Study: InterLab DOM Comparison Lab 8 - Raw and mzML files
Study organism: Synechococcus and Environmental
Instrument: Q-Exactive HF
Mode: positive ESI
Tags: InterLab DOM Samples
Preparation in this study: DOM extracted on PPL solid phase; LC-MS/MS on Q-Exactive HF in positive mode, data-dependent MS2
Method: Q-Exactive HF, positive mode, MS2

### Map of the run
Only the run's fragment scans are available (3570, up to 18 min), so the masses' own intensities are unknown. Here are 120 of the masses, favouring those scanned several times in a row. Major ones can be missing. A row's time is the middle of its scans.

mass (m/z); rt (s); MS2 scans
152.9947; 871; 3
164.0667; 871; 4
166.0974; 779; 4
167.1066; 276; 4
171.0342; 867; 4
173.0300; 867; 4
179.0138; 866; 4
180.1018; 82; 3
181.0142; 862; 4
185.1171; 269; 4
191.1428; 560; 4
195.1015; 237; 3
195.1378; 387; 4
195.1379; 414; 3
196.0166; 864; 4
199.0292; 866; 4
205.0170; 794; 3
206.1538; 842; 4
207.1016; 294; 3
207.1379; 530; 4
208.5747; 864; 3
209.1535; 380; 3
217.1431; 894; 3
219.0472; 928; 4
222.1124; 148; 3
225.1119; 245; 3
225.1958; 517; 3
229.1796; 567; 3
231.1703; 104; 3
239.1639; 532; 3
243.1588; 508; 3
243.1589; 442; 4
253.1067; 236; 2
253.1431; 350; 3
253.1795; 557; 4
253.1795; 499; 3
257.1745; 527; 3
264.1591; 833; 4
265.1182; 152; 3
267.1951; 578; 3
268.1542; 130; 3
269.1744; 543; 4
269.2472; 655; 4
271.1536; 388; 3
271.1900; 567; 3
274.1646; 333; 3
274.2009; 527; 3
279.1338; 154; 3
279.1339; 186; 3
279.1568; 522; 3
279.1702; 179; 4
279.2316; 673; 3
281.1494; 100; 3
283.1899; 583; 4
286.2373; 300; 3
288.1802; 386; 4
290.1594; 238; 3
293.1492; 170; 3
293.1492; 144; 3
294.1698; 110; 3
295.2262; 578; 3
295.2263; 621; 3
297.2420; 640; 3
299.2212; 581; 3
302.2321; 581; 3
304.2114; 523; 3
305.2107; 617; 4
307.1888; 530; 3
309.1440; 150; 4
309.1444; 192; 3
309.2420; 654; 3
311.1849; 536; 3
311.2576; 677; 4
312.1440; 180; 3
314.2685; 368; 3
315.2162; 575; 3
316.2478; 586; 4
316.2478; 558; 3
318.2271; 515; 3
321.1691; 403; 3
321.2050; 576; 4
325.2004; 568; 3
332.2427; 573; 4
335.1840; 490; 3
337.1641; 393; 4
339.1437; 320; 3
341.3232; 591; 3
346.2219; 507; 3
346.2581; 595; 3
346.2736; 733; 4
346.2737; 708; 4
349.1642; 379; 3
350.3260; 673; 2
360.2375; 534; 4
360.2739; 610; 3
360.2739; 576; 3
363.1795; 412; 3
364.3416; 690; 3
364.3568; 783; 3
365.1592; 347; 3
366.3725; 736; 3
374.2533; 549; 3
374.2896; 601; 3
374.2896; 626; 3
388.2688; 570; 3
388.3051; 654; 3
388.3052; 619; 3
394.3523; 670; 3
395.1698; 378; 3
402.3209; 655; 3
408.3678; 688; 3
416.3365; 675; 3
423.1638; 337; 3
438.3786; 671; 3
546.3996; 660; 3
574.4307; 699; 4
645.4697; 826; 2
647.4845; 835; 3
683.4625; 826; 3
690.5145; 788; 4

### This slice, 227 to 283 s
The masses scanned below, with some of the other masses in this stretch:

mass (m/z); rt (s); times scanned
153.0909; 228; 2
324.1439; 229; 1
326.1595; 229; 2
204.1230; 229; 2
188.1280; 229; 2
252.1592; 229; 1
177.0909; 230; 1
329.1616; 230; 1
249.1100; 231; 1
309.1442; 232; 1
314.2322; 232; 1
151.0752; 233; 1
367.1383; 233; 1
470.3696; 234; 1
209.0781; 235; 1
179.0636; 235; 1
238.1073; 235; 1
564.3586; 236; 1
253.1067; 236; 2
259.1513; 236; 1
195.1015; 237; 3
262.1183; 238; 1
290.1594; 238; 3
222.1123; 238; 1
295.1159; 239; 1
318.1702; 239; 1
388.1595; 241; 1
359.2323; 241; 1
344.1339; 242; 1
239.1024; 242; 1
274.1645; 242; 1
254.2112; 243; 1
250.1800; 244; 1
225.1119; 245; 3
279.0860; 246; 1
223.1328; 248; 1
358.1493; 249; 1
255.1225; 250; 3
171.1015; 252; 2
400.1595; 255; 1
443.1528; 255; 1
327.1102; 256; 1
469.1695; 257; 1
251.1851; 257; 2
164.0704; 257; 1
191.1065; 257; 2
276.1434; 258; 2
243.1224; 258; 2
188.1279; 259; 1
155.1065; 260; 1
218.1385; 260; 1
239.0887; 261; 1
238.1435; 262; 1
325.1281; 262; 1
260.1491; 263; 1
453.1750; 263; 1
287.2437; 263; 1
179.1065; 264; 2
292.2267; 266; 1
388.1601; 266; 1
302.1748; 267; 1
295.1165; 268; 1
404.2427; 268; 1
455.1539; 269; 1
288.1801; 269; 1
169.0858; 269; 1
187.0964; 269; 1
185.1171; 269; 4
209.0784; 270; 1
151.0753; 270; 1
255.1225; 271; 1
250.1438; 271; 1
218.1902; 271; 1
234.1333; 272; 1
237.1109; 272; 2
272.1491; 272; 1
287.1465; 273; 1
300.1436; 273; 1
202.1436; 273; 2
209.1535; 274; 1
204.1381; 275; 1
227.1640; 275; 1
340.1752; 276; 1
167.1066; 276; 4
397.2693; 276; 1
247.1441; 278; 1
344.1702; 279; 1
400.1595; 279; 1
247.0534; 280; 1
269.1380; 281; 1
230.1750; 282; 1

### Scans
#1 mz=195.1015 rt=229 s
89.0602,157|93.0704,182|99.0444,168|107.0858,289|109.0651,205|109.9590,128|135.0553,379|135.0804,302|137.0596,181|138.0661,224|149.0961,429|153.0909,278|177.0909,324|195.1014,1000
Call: Likely formula C11H14O3 ([M+H]+, ion C11H15O3+).
Assigned peaks: 93.0704: C7H9+; 99.0444: C5H7O2+; 107.0858: C8H11+; 109.0651: C7H9O+; 135.0804: C9H11O+; 137.0596: C8H9O2+; 149.0961: C10H13O+; 153.0909: C9H13O2+; 177.0909: C11H13O2+; 195.1014: precursor

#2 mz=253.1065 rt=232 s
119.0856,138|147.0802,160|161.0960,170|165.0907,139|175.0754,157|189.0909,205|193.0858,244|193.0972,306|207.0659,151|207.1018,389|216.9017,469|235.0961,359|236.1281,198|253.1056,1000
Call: Mass differences fit H2O to 235.0961, CH2O2 to 207.1018, C2H4O2 to 193.0858, CH2O2 + H2O to 189.0909. By mass alone: 161.0960 C11H13O+, 147.0802 C10H11O+, 119.0856 C9H11+. Formula: undetermined. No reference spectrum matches.

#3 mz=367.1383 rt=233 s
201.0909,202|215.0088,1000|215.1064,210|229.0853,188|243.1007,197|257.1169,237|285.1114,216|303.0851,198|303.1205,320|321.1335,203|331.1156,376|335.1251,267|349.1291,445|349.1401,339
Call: Likely formula C18H22O8 ([M+H]+, ion C18H23O8+).
Assigned peaks: 201.0909: C13H13O2+; 215.1064: C14H15O2+; 229.0853: C14H13O3+; 257.1169: C16H17O3+; 321.1335: C17H21O6+; 349.1291: C18H21O7+

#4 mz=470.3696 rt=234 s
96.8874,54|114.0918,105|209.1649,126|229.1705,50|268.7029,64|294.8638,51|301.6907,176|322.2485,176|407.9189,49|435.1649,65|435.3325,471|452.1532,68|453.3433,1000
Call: [M+NH4]+ of C24H44N4O4; best candidate, uncertain: O=C1CCCCCNC(=O)CCCCCNC(=O)CCCCCNC(=O)CCCCCN1.
Chance of each structure for C24H44N4O4 [M+NH4]+: 0.59 O=C1CCCCCNC(=O)CCCCCNC(=O)CCCCCNC(=O)CCCCCN1; 0.41 something else
Assigned peaks: 114.0918: C6H12NO+; 209.1649: C12H21N2O+; 229.1705: C15H21N2+; 322.2485: C18H32N3O2+; 435.3325: C24H43N4O3+; 453.3433: C24H45N4O4+

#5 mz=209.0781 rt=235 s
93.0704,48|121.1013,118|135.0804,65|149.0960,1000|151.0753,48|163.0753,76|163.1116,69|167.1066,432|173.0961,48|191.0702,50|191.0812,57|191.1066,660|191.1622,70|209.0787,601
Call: Ion formula probably C9H14NaO4+.

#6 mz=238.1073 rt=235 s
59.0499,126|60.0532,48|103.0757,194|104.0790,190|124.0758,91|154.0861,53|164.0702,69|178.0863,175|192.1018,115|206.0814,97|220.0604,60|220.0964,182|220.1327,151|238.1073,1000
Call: Likely formula C12H15NO4 ([M+H]+, ion C12H16NO4+).
Assigned peaks: 59.0499: C3H7O+; 103.0757: C5H11O2+; 124.0758: C7H10NO+; 154.0861: C8H12NO2+; 164.0702: C9H10NO2+; 178.0863: C10H12NO2+; 192.1018: C11H14NO2+; 206.0814: C11H12NO3+; 220.0964: C12H14NO3+; 238.1073: precursor

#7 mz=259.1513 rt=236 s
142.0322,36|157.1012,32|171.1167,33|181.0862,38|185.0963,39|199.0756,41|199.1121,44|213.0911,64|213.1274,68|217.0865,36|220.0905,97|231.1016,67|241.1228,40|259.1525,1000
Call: By mass alone: 171.1167 C13H15+, 157.1012 C12H13+. Formula: undetermined. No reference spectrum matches.

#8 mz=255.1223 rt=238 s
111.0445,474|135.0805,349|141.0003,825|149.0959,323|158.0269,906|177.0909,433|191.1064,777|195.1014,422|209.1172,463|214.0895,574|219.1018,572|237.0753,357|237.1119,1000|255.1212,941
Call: Mass differences fit H2O to 237.1119, 2 H2O to 219.1018, CH2O2 to 209.1172, CH2O2 + H2O to 191.1064. By mass alone: 149.0959 C10H13O+, 135.0805 C9H11O+, 111.0445 C6H7O2+. Formula: undetermined. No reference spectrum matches.

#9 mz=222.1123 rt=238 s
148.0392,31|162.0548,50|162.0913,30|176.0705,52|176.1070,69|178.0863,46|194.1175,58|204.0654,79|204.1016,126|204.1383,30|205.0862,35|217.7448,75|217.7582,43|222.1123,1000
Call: Likely formula C12H15NO3 ([M+H]+, ion C12H16NO3+).
Assigned peaks: 148.0392: C8H6NO2+; 162.0548: C9H8NO2+; 162.0913: C10H12NO+; 176.0705: C10H10NO2+; 176.1070: C11H14NO+; 178.0863: C10H12NO2+; 194.1175: C11H16NO2+; 204.1016: C12H14NO2+; 205.0862: C12H13O3+; 222.1123: precursor

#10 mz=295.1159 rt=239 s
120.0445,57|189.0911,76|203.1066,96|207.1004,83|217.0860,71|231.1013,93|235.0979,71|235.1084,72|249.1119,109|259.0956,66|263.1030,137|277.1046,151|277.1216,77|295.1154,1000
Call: Ion formula probably C13H20NaO6+.

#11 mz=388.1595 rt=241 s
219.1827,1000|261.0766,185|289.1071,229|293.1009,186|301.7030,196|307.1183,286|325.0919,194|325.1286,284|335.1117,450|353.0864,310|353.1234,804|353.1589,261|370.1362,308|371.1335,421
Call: Likely formula C17H22O9 ([M+NH4]+, ion C17H26NO9+).

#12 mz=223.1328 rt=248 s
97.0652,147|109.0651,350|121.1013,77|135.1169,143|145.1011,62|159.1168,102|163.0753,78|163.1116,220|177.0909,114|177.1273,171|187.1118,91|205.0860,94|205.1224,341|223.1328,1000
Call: The ion is C13H19O3+.
Assigned peaks: 97.0652: C6H9O+; 109.0651: C7H9O+; 121.1013: C9H13+; 135.1169: C10H15+; 145.1011: C11H13+; 159.1168: C12H15+; 163.0753: C10H11O2+; 163.1116: C11H15O+; 177.0909: C11H13O2+; 177.1273: C12H17O+; 187.1118: C13H15O+; 205.1224: C13H17O2+; 223.1328: precursor

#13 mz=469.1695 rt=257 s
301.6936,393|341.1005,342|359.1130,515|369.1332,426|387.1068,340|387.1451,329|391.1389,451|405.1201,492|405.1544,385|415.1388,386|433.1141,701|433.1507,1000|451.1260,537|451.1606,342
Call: Likely formula C22H28O11 ([M+H]+, ion C22H29O11+).
Assigned peaks: 359.1130: C19H19O7+; 369.1332: C21H21O6+; 387.1068: C20H19O8+; 387.1451: C21H23O7+; 391.1389: C20H23O8+; 405.1544: C21H25O8+; 415.1388: C22H23O8+; 433.1507: C22H25O9+; 451.1606: C22H27O10+

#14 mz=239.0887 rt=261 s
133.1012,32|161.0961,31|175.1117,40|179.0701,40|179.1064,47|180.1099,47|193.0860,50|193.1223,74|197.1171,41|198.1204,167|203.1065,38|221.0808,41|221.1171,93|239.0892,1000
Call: The ion is C10H16NaO5+. This ion alone may not settle the call.

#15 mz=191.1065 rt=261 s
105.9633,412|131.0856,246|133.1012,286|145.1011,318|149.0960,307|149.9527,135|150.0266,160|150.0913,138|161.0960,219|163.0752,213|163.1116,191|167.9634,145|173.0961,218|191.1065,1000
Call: The ion is C12H15O2+.
Assigned peaks: 131.0856: C10H11+; 133.1012: C10H13+; 145.1011: C11H13+; 149.0960: C10H13O+; 161.0960: C11H13O+; 163.0752: C10H11O2+; 163.1116: C11H15O+; 173.0961: C12H13O+; 191.1065: precursor

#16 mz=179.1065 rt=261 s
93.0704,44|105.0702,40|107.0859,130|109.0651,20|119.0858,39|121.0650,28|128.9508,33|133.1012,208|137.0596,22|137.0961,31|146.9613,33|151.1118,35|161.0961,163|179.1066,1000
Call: The ion is C11H15O2+.
Assigned peaks: 93.0704: C7H9+; 105.0702: C8H9+; 107.0859: C8H11+; 109.0651: C7H9O+; 119.0858: C9H11+; 121.0650: C8H9O+; 133.1012: C10H13+; 137.0596: C8H9O2+; 137.0961: C9H13O+; 151.1118: C10H15O+; 161.0961: C11H13O+; 179.1066: precursor

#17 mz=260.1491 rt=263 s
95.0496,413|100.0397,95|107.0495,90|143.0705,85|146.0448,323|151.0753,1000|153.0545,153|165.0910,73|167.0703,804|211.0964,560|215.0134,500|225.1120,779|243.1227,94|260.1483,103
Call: The ion is C12H22NO5+.
Assigned peaks: 95.0496: C6H7O+; 107.0495: C7H7O+; 143.0705: C7H11O3+; 151.0753: C9H11O2+; 165.0910: C10H13O2+; 167.0703: C9H11O3+; 211.0964: C11H15O4+; 225.1120: C12H17O4+; 243.1227: C12H19O5+; 260.1483: precursor

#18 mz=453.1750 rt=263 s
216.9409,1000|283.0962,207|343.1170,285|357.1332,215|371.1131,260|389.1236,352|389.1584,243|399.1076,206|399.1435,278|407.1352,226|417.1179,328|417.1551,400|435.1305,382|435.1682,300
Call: Likely formula C22H28O10 ([M+H]+, ion C22H29O10+).

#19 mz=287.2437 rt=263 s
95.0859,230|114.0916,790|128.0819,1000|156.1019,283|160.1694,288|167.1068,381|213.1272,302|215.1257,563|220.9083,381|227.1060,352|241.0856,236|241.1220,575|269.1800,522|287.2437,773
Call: By mass alone: 160.1694 C9H22NO+, 156.1019 C8H14NO2+, 128.0819 C5H10N3O+, 114.0916 C6H12NO+. Formula: undetermined. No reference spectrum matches.

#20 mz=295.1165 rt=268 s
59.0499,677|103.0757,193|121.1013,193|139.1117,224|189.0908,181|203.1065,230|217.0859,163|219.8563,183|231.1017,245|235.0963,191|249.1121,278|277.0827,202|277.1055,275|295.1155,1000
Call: Mass differences fit H2O to 277.1055, CH2O2 to 249.1121, C2H4O2 to 235.0963, CH2O2 + H2O to 231.1017. By mass alone: 139.1117 C9H15O+, 121.1013 C9H13+, 103.0757 C5H11O2+. Formula: undetermined. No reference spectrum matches.

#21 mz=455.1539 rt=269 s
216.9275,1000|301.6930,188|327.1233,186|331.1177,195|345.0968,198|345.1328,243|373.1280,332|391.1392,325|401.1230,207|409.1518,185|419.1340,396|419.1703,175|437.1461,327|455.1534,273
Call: Likely formula C21H26O11 ([M+H]+, ion C21H27O11+).
Assigned peaks: 327.1233: C19H19O5+; 331.1177: C18H19O6+; 345.0968: C18H17O7+; 345.1328: C19H21O6+; 373.1280: C20H21O7+; 391.1392: C20H23O8+; 401.1230: C21H21O8+; 419.1340: C21H23O9+; 437.1461: C21H25O10+; 455.1534: precursor

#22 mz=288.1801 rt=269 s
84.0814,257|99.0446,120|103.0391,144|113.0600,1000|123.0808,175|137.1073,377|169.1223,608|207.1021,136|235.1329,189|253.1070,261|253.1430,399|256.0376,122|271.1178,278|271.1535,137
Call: The ion is C14H26NO5+.
Assigned peaks: 99.0446: C5H7O2+; 103.0391: C4H7O3+; 113.0600: C6H9O2+; 123.0808: C8H11O+; 169.1223: C10H17O2+; 207.1021: C12H15O3+; 235.1329: C14H19O3+; 253.1430: C14H21O4+; 271.1535: C14H23O5+

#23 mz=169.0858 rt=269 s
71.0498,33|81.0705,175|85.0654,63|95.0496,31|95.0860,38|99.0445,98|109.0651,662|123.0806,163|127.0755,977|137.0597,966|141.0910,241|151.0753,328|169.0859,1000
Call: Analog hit: Vanylglycol | COc1cc(C(O)CO)ccc1O | [M+H-H2O]+ | delta +2.0157 | +H2. Ion formula C9H13O3+. Treat the relationship as a lead only.
Assigned peaks: 81.0705: C6H9+; 95.0496: C6H7O+; 109.0651: C7H9O+; 123.0806: C8H11O+; 127.0755: C7H11O2+; 137.0597: C8H9O2+; 151.0753: C9H11O2+; 169.0859: precursor

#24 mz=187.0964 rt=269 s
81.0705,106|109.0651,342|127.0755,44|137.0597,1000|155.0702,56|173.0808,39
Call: The ion is C9H15O4+.
Assigned peaks: 81.0705: C6H9+; 109.0651: C7H9O+; 127.0755: C7H11O2+; 137.0597: C8H9O2+; 155.0702: C8H11O3+

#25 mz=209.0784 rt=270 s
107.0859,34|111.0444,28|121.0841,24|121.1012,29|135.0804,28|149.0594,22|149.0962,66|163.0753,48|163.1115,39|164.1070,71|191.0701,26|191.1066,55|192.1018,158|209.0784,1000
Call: The ion is C9H14NaO4+. This ion alone may not settle the call.

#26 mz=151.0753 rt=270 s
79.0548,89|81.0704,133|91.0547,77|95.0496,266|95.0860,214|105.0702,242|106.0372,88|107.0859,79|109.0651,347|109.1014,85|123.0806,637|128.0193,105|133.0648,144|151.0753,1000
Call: The ion is C9H11O2+.
Assigned peaks: 79.0548: C6H7+; 81.0704: C6H9+; 91.0547: C7H7+; 95.0496: C6H7O+; 95.0860: C7H11+; 105.0702: C8H9+; 107.0859: C8H11+; 109.0651: C7H9O+; 123.0806: C8H11O+; 133.0648: C9H9O+; 151.0753: precursor

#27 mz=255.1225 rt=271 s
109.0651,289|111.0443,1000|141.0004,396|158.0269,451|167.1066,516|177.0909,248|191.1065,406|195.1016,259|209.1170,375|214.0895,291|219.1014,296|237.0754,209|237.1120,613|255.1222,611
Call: The ion is C13H19O5+.
Assigned peaks: 109.0651: C7H9O+; 111.0443: C6H7O2+; 167.1066: C10H15O2+; 177.0909: C11H13O2+; 191.1065: C12H15O2+; 195.1016: C11H15O3+; 209.1170: C12H17O3+; 219.1014: C13H15O3+; 237.1120: C13H17O4+; 255.1222: precursor

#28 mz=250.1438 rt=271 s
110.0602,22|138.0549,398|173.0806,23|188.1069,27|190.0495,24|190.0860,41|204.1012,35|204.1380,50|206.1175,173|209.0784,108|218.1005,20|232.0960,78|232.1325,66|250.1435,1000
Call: The ion is C14H20NO3+.
Assigned peaks: 110.0602: C6H8NO+; 138.0549: C7H8NO2+; 188.1069: C12H14NO+; 190.0860: C11H12NO2+; 204.1380: C13H18NO+; 206.1175: C12H16NO2+; 250.1435: precursor

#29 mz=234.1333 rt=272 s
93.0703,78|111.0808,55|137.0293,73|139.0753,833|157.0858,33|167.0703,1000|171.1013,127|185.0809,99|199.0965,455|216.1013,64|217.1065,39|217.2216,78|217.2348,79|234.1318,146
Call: Likely formula C10H16O5 ([M+NH4]+, ion C10H20NO5+).
Assigned peaks: 93.0703: C7H9+; 111.0808: C7H11O+; 139.0753: C8H11O2+; 167.0703: C9H11O3+; 171.1013: C9H15O3+; 185.0809: C9H13O4+; 199.0965: C10H15O4+; 234.1318: precursor

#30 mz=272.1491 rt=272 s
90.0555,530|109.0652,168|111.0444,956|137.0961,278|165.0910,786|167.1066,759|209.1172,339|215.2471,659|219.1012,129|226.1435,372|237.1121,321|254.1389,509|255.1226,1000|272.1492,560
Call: The ion is C13H22NO5+.
Assigned peaks: 90.0555: C3H8NO2+; 109.0652: C7H9O+; 111.0444: C6H7O2+; 137.0961: C9H13O+; 165.0910: C10H13O2+; 167.1066: C10H15O2+; 209.1172: C12H17O3+; 219.1012: C13H15O3+; 226.1435: C12H20NO3+; 237.1121: C13H17O4+; 254.1389: C13H20NO4+; 255.1226: C13H19O5+; 272.1492: precursor

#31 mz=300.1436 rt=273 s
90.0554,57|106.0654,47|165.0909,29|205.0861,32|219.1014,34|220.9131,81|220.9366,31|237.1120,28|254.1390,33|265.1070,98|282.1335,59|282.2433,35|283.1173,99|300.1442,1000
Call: The ion is C14H22NO6+.
Assigned peaks: 90.0554: C3H8NO2+; 106.0654: C7H8N+; 165.0909: C10H13O2+; 205.0861: C12H13O3+; 219.1014: C13H15O3+; 237.1120: C13H17O4+; 254.1390: C13H20NO4+; 265.1070: C14H17O5+; 282.1335: C14H20NO5+; 283.1173: C14H19O6+; 300.1442: precursor

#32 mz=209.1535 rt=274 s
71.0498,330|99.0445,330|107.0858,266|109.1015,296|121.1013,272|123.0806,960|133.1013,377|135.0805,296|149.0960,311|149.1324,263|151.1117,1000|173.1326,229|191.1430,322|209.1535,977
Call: The ion is C13H21O2+.
Assigned peaks: 71.0498: C4H7O+; 99.0445: C5H7O2+; 107.0858: C8H11+; 109.1015: C8H13+; 121.1013: C9H13+; 123.0806: C8H11O+; 133.1013: C10H13+; 135.0805: C9H11O+; 149.0960: C10H13O+; 149.1324: C11H17+; 151.1117: C10H15O+; 173.1326: C13H17+; 191.1430: C13H19O+; 209.1535: precursor

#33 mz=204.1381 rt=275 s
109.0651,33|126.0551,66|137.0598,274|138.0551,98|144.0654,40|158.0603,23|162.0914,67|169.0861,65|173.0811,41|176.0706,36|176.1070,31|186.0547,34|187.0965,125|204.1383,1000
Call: Ion formula probably C13H18NO+. The call may need more than this one scan.

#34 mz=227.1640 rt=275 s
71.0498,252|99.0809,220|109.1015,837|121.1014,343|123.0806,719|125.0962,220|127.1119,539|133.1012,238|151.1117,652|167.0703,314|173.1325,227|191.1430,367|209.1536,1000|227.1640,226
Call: Level 3: related to the [M+H]+ ion of 7-methylidene-10-oxo-4-propan-2-ylundec-5-enoic acid, C=C(C=CC(CCC(=O)O)C(C)C)CCC(C)=O, with -C2H2 (-26.0157 Da). So [M+H]+ of C13H22O3. The scaffold is a hypothesis.
Assigned peaks: 71.0498: C4H7O+; 109.1015: C8H13+; 121.1014: C9H13+; 123.0806: C8H11O+; 127.1119: C8H15O+; 133.1012: C10H13+; 151.1117: C10H15O+; 173.1325: C13H17+; 191.1430: C13H19O+; 209.1536: C13H21O2+; 227.1640: precursor

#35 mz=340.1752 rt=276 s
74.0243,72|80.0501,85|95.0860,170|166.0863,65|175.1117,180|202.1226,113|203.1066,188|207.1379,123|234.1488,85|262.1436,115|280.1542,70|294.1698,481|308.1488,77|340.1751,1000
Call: Likely formula C17H25NO6 ([M+H]+, ion C17H26NO6+). Class: Carboxylic acids and derivatives.
Assigned peaks: 74.0243: C2H4NO2+; 80.0501: C5H6N+; 95.0860: C7H11+; 166.0863: C9H12NO2+; 175.1117: C12H15O+; 202.1226: C13H16NO+; 203.1066: C13H15O2+; 207.1379: C13H19O2+; 234.1488: C14H20NO2+; 262.1436: C15H20NO3+; 280.1542: C15H22NO4+; 294.1698: C16H24NO4+; 308.1488: C16H22NO5+; 340.1751: precursor

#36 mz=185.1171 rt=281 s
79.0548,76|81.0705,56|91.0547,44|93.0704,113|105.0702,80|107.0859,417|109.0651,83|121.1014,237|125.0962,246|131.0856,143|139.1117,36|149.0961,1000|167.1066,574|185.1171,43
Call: The ion is C10H17O3+.
Assigned peaks: 79.0548: C6H7+; 81.0705: C6H9+; 91.0547: C7H7+; 93.0704: C7H9+; 105.0702: C8H9+; 107.0859: C8H11+; 109.0651: C7H9O+; 121.1014: C9H13+; 125.0962: C8H13O+; 131.0856: C10H11+; 149.0961: C10H13O+; 167.1066: C10H15O2+; 185.1171: precursor

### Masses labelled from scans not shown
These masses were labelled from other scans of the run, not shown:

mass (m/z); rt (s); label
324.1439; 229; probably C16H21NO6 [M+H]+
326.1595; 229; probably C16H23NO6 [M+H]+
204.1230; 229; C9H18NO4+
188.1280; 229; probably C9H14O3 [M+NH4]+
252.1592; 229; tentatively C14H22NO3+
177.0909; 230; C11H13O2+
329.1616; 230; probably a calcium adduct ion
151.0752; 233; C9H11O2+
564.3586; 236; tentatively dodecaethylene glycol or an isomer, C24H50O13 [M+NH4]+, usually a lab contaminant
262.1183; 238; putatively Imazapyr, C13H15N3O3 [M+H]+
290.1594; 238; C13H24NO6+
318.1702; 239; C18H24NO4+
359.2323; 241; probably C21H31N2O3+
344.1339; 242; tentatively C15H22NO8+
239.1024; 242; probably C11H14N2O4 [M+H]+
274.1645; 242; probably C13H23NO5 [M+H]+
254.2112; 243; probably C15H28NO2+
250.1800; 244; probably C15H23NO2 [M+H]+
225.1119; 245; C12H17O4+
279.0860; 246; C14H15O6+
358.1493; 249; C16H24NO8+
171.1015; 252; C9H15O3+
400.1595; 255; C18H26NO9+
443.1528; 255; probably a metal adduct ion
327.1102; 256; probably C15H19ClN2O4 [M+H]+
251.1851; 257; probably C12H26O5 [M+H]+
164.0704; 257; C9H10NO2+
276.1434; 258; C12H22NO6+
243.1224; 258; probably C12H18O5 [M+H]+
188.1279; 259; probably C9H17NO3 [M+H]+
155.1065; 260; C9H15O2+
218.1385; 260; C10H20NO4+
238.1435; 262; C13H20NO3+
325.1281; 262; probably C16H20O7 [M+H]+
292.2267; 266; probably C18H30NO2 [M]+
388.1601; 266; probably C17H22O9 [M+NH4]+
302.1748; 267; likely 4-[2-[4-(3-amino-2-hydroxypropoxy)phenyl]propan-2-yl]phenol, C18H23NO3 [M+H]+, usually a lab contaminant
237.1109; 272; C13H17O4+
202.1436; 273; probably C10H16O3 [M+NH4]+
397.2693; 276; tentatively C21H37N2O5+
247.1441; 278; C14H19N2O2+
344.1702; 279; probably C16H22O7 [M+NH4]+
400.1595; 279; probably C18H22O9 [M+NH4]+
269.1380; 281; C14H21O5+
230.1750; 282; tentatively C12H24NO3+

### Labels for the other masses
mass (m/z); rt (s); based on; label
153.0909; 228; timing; probably [M+H-H2O]+ of the molecule that gives 188.1280 (C9H14O3)
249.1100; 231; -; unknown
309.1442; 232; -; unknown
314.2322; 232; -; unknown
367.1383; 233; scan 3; probably C18H22O8 [M+H]+
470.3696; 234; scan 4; tentatively O=C1CCCCCNC(=O)CCCCCNC(=O)CCCCCNC(=O)CCCCCN1, C24H44N4O4 [M+NH4]+, usually a lab contaminant
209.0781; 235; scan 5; tentatively C9H14NaO4+
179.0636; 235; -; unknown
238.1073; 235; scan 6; probably C12H15NO4 [M+H]+
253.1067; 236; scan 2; unknown
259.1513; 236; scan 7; unknown
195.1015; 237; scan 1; probably C11H14O3 [M+H]+
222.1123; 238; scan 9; probably C12H15NO3 [M+H]+
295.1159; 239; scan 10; tentatively C13H20NaO6+
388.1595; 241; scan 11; probably C17H22O9 [M+NH4]+
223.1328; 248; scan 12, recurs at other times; C13H19O3+ (perhaps background, or a peak's tail)
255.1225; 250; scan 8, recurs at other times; unknown (perhaps background, or a peak's tail)
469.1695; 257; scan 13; probably C22H28O11 [M+H]+
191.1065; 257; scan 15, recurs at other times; C12H15O2+ (perhaps background, or a peak's tail)
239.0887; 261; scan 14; probably C10H16NaO5+
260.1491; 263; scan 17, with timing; probably [M+NH4]+ of the molecule that gives 243.1224 (C12H18O5)
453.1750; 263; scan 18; probably C22H28O10 [M+H]+
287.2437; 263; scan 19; unknown
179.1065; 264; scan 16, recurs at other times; C11H15O2+ (perhaps background, or a peak's tail)
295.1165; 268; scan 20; unknown
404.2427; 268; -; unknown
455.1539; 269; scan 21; probably C21H26O11 [M+H]+
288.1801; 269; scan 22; C14H26NO5+
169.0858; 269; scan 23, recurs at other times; C9H13O3+ (perhaps background, or a peak's tail)
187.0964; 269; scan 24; C9H15O4+
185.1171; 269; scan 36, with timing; probably [M+H]+ of the molecule that gives 202.1436 (C10H16O3)
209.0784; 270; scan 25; probably C9H14NaO4+
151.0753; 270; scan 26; C9H11O2+
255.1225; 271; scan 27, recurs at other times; C13H19O5+ (perhaps background, or a peak's tail)
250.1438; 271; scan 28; C14H20NO3+
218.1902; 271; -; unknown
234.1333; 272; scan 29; probably C10H16O5 [M+NH4]+
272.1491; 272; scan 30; C13H22NO5+
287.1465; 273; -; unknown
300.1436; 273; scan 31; C14H22NO6+
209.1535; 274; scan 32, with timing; probably [M+H-H2O]+ of the molecule that gives 227.1640 (C13H22O3)
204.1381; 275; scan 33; tentatively C13H18NO+
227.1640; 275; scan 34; probably C13H22O3 [M+H]+
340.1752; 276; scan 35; probably C17H25NO6 [M+H]+
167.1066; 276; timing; probably [M+H-H2O]+ of the molecule that gives 202.1436 (C10H16O3)
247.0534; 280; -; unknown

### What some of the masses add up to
- At 229 s, 2 masses probably come from one molecule, C9H14O3: 188.1280 [M+NH4]+ and 153.0909 [M+H-H2O]+.
- At 258 s, 2 masses probably come from one molecule, C12H18O5: 243.1224 [M+H]+ and 260.1491 [M+NH4]+.
- At 273 s, 3 masses probably come from one molecule, C10H16O3: 202.1436 [M+NH4]+, 185.1171 [M+H]+ and 167.1066 [M+H-H2O]+.
- At 275 s, 2 masses probably come from one molecule, C13H22O3: 227.1640 [M+H]+ and 209.1535 [M+H-H2O]+.